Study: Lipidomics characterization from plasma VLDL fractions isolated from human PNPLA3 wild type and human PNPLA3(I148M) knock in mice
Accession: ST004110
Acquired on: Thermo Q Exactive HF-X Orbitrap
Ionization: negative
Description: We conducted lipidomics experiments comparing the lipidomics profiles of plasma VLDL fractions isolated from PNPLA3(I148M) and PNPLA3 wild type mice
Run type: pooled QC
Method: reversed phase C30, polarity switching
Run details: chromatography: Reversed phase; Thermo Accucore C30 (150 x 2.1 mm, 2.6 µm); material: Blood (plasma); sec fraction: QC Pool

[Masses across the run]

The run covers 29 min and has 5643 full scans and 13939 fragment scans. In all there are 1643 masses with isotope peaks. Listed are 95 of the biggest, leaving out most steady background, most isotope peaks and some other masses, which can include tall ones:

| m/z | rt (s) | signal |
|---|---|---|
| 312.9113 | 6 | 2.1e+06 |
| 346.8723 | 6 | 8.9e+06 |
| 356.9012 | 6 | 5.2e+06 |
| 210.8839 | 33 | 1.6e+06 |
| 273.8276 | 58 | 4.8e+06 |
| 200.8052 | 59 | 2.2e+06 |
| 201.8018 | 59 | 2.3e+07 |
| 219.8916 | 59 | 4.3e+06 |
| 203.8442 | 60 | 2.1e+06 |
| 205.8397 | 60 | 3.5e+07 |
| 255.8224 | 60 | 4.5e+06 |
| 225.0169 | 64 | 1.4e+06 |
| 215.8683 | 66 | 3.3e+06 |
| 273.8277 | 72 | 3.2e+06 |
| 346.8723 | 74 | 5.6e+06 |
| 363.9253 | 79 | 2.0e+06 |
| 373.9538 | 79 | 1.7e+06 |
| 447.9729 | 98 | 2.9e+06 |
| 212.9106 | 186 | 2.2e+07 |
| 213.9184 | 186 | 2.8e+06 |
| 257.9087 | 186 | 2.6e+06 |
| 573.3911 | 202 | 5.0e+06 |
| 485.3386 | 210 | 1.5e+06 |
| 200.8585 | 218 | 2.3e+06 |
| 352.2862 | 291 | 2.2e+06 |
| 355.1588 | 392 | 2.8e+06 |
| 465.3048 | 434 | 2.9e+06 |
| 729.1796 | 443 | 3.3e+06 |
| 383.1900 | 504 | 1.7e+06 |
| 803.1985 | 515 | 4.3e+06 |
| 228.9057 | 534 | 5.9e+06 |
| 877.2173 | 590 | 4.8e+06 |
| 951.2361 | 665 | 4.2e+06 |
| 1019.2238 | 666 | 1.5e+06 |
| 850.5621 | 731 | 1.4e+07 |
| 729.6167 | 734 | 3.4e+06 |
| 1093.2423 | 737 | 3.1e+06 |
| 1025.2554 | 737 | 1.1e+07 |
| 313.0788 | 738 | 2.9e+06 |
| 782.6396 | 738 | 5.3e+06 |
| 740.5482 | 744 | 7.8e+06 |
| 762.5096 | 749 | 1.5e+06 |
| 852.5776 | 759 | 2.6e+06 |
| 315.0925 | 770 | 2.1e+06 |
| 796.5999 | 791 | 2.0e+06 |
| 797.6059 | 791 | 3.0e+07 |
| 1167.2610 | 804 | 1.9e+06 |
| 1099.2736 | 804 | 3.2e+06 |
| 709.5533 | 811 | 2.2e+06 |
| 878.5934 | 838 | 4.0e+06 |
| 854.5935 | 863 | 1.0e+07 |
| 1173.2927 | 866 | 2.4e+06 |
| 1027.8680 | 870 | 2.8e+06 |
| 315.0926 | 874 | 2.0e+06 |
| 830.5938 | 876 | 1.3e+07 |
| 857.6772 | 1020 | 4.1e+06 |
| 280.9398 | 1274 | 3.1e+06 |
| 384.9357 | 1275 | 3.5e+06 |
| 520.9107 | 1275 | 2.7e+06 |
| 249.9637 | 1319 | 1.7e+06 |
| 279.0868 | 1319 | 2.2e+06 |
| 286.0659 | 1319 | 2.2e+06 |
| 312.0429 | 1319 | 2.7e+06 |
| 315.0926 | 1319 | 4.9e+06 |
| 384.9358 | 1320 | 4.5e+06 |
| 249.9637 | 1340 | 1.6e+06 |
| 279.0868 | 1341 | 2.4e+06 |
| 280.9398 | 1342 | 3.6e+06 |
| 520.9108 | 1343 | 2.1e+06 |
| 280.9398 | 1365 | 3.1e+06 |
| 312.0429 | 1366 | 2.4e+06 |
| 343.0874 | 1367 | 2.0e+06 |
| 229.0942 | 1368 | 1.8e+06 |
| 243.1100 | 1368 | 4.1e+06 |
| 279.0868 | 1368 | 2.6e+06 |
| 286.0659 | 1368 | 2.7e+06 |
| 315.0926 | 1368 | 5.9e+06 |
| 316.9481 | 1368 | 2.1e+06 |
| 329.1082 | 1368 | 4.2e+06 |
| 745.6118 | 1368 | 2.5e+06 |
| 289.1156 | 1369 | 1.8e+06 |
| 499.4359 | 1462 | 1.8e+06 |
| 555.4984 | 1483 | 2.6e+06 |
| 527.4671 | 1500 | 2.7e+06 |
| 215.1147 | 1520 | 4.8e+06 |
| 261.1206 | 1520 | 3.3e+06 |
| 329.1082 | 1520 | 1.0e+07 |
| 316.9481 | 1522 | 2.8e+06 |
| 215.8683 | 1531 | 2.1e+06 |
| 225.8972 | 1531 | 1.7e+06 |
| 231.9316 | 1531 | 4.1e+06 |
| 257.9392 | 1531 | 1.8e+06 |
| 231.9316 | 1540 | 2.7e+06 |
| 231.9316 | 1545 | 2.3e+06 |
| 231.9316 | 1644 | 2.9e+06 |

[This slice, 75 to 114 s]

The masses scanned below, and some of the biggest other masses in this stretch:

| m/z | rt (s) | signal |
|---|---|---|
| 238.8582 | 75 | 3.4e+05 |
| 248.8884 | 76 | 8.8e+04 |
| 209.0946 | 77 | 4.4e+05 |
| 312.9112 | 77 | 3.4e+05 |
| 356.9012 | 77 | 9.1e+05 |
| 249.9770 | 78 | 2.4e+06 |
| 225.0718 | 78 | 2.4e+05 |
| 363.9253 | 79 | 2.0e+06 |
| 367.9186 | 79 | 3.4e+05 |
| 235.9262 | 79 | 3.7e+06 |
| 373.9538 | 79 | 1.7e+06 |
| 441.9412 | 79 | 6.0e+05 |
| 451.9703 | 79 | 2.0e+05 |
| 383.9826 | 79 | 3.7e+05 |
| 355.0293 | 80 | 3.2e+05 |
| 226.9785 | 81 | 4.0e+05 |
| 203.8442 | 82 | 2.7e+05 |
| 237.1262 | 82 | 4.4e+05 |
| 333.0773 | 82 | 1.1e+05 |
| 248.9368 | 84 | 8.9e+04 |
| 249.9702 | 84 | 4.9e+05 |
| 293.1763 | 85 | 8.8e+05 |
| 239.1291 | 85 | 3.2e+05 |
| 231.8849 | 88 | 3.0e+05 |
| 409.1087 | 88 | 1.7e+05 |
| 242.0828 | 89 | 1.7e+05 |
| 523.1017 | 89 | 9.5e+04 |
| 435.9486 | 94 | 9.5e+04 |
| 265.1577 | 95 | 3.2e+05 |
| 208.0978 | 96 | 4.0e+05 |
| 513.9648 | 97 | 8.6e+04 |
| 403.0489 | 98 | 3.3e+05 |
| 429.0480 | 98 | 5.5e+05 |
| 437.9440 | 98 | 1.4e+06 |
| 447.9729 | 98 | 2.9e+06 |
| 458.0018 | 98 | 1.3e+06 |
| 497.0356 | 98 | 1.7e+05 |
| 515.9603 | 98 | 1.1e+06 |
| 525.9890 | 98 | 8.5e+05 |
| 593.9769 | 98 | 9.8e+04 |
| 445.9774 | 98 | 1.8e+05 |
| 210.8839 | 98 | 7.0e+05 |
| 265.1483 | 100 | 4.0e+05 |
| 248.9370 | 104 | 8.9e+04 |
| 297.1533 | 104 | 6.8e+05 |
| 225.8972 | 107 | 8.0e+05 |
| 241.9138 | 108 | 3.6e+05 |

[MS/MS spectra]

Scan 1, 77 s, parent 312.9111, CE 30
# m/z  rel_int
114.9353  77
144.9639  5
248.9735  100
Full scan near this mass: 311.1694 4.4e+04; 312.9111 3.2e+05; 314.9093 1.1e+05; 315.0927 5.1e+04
Reads as inorganic or metal-containing ion.

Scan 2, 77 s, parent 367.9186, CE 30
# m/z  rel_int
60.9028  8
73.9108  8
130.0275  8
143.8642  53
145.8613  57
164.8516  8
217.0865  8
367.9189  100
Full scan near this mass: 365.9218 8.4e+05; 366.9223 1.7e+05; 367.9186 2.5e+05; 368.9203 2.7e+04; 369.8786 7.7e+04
Reads as inorganic or metal-containing ion.

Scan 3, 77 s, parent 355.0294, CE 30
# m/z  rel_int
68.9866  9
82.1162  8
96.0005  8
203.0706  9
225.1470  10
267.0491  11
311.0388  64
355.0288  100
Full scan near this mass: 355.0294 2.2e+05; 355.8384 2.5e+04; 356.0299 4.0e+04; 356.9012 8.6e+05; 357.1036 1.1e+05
Mass differences fit CO2 to 311.0388. Ranked ion formulas (unconfirmed): C8H12N4O10P- 0.43.

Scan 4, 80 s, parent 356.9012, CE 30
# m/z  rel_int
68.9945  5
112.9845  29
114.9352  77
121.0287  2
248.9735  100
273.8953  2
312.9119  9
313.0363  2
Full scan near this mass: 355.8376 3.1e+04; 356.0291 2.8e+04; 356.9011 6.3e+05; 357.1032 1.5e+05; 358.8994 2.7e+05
Reads as inorganic or metal-containing ion.

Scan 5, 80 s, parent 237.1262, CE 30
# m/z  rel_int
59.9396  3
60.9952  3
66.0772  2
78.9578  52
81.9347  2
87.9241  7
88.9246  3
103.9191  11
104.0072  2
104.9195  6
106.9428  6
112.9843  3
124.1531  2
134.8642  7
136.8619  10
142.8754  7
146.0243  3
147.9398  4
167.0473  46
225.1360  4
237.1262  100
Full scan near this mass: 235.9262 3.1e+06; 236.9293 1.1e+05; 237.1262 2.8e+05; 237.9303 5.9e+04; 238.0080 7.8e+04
Likely formula C10H23O4P ([M-H]-, ion C10H22O4P-).

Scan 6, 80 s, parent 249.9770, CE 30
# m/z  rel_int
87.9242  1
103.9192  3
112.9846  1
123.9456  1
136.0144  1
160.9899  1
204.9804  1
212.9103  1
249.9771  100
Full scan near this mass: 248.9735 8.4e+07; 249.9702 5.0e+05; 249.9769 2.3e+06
Reads as inorganic or metal-containing ion. A better scan would help confirm this.

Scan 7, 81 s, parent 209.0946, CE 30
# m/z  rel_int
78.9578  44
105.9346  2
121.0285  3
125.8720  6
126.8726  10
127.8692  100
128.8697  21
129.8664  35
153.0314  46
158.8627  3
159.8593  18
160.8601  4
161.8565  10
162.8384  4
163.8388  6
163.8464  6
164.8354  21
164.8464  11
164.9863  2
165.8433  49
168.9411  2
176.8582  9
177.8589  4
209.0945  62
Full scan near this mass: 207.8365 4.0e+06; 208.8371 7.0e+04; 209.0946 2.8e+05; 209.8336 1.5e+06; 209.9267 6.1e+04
Likely formula C8H19O4P ([M-H]-, ion C8H18O4P-). Some main peaks are unassigned, so the spectrum may be mixed.

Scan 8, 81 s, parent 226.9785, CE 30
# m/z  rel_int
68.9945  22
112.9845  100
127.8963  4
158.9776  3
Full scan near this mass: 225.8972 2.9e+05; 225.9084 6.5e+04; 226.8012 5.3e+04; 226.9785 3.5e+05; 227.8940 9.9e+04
Reads as inorganic or metal-containing ion.

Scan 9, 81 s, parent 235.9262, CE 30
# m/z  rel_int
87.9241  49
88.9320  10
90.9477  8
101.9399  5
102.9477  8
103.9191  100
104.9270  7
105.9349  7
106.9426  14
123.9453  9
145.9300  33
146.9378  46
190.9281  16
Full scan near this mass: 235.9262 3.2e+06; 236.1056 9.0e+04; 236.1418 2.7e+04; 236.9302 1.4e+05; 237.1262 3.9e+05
Reads as inorganic or metal-containing ion.

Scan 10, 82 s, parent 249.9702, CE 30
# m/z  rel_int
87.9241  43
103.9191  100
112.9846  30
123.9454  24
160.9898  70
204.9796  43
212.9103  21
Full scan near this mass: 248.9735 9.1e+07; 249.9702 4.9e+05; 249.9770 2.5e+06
Reads as inorganic or metal-containing ion. The spectrum may be mixed.

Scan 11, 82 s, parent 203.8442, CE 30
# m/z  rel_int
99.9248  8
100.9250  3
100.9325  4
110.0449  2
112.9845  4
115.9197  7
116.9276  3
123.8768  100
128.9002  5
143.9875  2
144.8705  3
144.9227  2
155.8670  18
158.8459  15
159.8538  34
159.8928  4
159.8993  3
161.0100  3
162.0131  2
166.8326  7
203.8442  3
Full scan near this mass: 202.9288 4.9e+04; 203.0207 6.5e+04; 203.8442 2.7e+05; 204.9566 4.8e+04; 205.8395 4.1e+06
Reads as inorganic or metal-containing ion.

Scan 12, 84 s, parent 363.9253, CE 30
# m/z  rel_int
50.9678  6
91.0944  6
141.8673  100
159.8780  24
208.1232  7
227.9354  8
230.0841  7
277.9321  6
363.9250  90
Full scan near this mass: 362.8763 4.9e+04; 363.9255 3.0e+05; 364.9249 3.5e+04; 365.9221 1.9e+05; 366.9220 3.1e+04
Reads as inorganic or metal-containing ion.

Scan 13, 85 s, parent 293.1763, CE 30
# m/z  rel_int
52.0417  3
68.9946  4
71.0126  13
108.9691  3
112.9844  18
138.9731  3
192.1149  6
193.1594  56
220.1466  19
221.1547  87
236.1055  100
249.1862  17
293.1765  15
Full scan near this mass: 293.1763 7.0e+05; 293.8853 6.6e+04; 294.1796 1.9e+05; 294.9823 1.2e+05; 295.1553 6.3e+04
[M-H]- of C17H26O4; probably CC(C)(C)C1=CC(O)(CCC(=O)O)C=C(C(C)(C)C)C1=O or a near isomer.
Annotated peaks: 293.1765 C17H25O4- (precursor) | 249.1862 C16H25O2- | 236.1055 C13H16O4-• | 221.1547 C14H21O2- | 220.1466 C14H20O2-• | 193.1594 C13H21O-
Candidates for C17H26O4 [M-H]-, with the chance of each: CC(C)(C)C1=CC(O)(CCC(=O)O)C=C(C(C)(C)C)C1=O 0.43 | something else 0.57

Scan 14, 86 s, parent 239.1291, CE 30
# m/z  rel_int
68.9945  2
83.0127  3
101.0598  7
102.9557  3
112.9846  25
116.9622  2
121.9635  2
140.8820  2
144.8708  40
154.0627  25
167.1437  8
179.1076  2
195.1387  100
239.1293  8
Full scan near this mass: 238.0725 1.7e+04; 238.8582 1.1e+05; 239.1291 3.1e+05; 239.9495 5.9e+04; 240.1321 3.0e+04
Ion formula probably C13H19O4-. The call may need more than this one scan.
Annotated peaks: 239.1293 C13H19O4- (precursor) | 195.1387 C12H19O2- | 167.1437 C11H19O- | 154.0627 C8H10O3-• | 101.0598 C5H9O2-

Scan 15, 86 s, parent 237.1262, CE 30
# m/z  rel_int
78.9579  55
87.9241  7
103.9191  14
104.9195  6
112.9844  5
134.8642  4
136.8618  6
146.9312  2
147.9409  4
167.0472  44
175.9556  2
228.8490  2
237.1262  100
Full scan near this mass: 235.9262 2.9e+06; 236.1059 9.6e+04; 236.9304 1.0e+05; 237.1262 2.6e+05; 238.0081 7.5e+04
Likely formula C10H23O4P ([M-H]-, ion C10H22O4P-).

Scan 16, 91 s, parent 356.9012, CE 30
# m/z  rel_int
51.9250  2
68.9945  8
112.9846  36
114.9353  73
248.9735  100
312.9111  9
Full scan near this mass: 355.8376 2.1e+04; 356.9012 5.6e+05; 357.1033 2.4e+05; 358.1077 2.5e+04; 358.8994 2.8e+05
Reads as inorganic or metal-containing ion.

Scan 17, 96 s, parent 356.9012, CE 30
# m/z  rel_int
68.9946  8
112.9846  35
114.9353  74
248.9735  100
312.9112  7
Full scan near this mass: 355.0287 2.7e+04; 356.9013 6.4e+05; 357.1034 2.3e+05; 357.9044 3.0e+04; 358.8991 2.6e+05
Reads as inorganic or metal-containing ion.

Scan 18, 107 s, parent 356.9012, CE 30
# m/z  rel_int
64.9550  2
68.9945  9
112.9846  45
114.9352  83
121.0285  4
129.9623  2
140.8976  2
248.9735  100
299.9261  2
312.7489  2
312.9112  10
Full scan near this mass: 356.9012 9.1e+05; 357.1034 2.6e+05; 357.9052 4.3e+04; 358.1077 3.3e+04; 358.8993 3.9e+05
Reads as inorganic or metal-containing ion.

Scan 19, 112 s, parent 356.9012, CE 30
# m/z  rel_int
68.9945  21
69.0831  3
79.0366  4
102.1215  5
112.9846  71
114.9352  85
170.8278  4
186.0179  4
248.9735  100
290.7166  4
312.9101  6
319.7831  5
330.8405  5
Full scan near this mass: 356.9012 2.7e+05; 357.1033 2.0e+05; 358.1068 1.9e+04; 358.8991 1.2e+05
Reads as inorganic or metal-containing ion.

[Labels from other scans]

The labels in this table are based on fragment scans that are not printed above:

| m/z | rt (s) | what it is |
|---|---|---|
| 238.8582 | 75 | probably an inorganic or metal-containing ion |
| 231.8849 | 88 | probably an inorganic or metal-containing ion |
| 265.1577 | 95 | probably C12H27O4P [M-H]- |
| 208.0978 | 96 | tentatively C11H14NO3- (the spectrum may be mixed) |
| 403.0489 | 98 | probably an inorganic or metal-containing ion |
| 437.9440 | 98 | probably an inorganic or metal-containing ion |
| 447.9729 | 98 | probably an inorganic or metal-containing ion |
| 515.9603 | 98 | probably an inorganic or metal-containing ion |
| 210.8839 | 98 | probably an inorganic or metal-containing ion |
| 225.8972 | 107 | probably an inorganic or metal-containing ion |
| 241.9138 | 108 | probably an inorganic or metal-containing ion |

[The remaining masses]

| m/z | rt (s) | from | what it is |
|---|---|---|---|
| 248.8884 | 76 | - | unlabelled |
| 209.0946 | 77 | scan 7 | probably C8H19O4P [M-H]- (the spectrum may be mixed) |
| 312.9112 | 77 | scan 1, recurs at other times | probably an inorganic or metal-containing ion (perhaps background, or a peak's tail) |
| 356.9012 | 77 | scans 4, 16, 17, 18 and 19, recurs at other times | probably an inorganic or metal-containing ion (perhaps background, or a peak's tail) |
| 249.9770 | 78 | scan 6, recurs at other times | probably an inorganic or metal-containing ion (perhaps background, or a peak's tail) |
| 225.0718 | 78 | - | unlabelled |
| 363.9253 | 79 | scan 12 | probably an inorganic or metal-containing ion |
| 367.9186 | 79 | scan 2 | probably an inorganic or metal-containing ion |
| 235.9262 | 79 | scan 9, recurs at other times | probably an inorganic or metal-containing ion (perhaps background, or a peak's tail) |
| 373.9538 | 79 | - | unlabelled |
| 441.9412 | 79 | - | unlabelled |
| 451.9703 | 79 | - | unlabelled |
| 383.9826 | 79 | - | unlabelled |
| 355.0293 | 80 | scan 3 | unlabelled |
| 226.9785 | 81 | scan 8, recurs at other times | probably an inorganic or metal-containing ion (perhaps background, or a peak's tail) |
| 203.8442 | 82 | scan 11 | probably an inorganic or metal-containing ion |
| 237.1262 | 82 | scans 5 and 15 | probably C10H23O4P [M-H]- |
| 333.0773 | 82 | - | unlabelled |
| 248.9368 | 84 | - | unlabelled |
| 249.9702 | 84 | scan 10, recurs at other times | probably an inorganic or metal-containing ion (perhaps background, or a peak's tail) |
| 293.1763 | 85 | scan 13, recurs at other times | likely CC(C)(C)C1=CC(O)(CCC(=O)O)C=C(C(C)(C)C)C1=O or an isomer, C17H26O4 [M-H]-, usually a lab contaminant (perhaps background, or a peak's tail) |
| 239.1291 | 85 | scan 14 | tentatively C13H19O4- |
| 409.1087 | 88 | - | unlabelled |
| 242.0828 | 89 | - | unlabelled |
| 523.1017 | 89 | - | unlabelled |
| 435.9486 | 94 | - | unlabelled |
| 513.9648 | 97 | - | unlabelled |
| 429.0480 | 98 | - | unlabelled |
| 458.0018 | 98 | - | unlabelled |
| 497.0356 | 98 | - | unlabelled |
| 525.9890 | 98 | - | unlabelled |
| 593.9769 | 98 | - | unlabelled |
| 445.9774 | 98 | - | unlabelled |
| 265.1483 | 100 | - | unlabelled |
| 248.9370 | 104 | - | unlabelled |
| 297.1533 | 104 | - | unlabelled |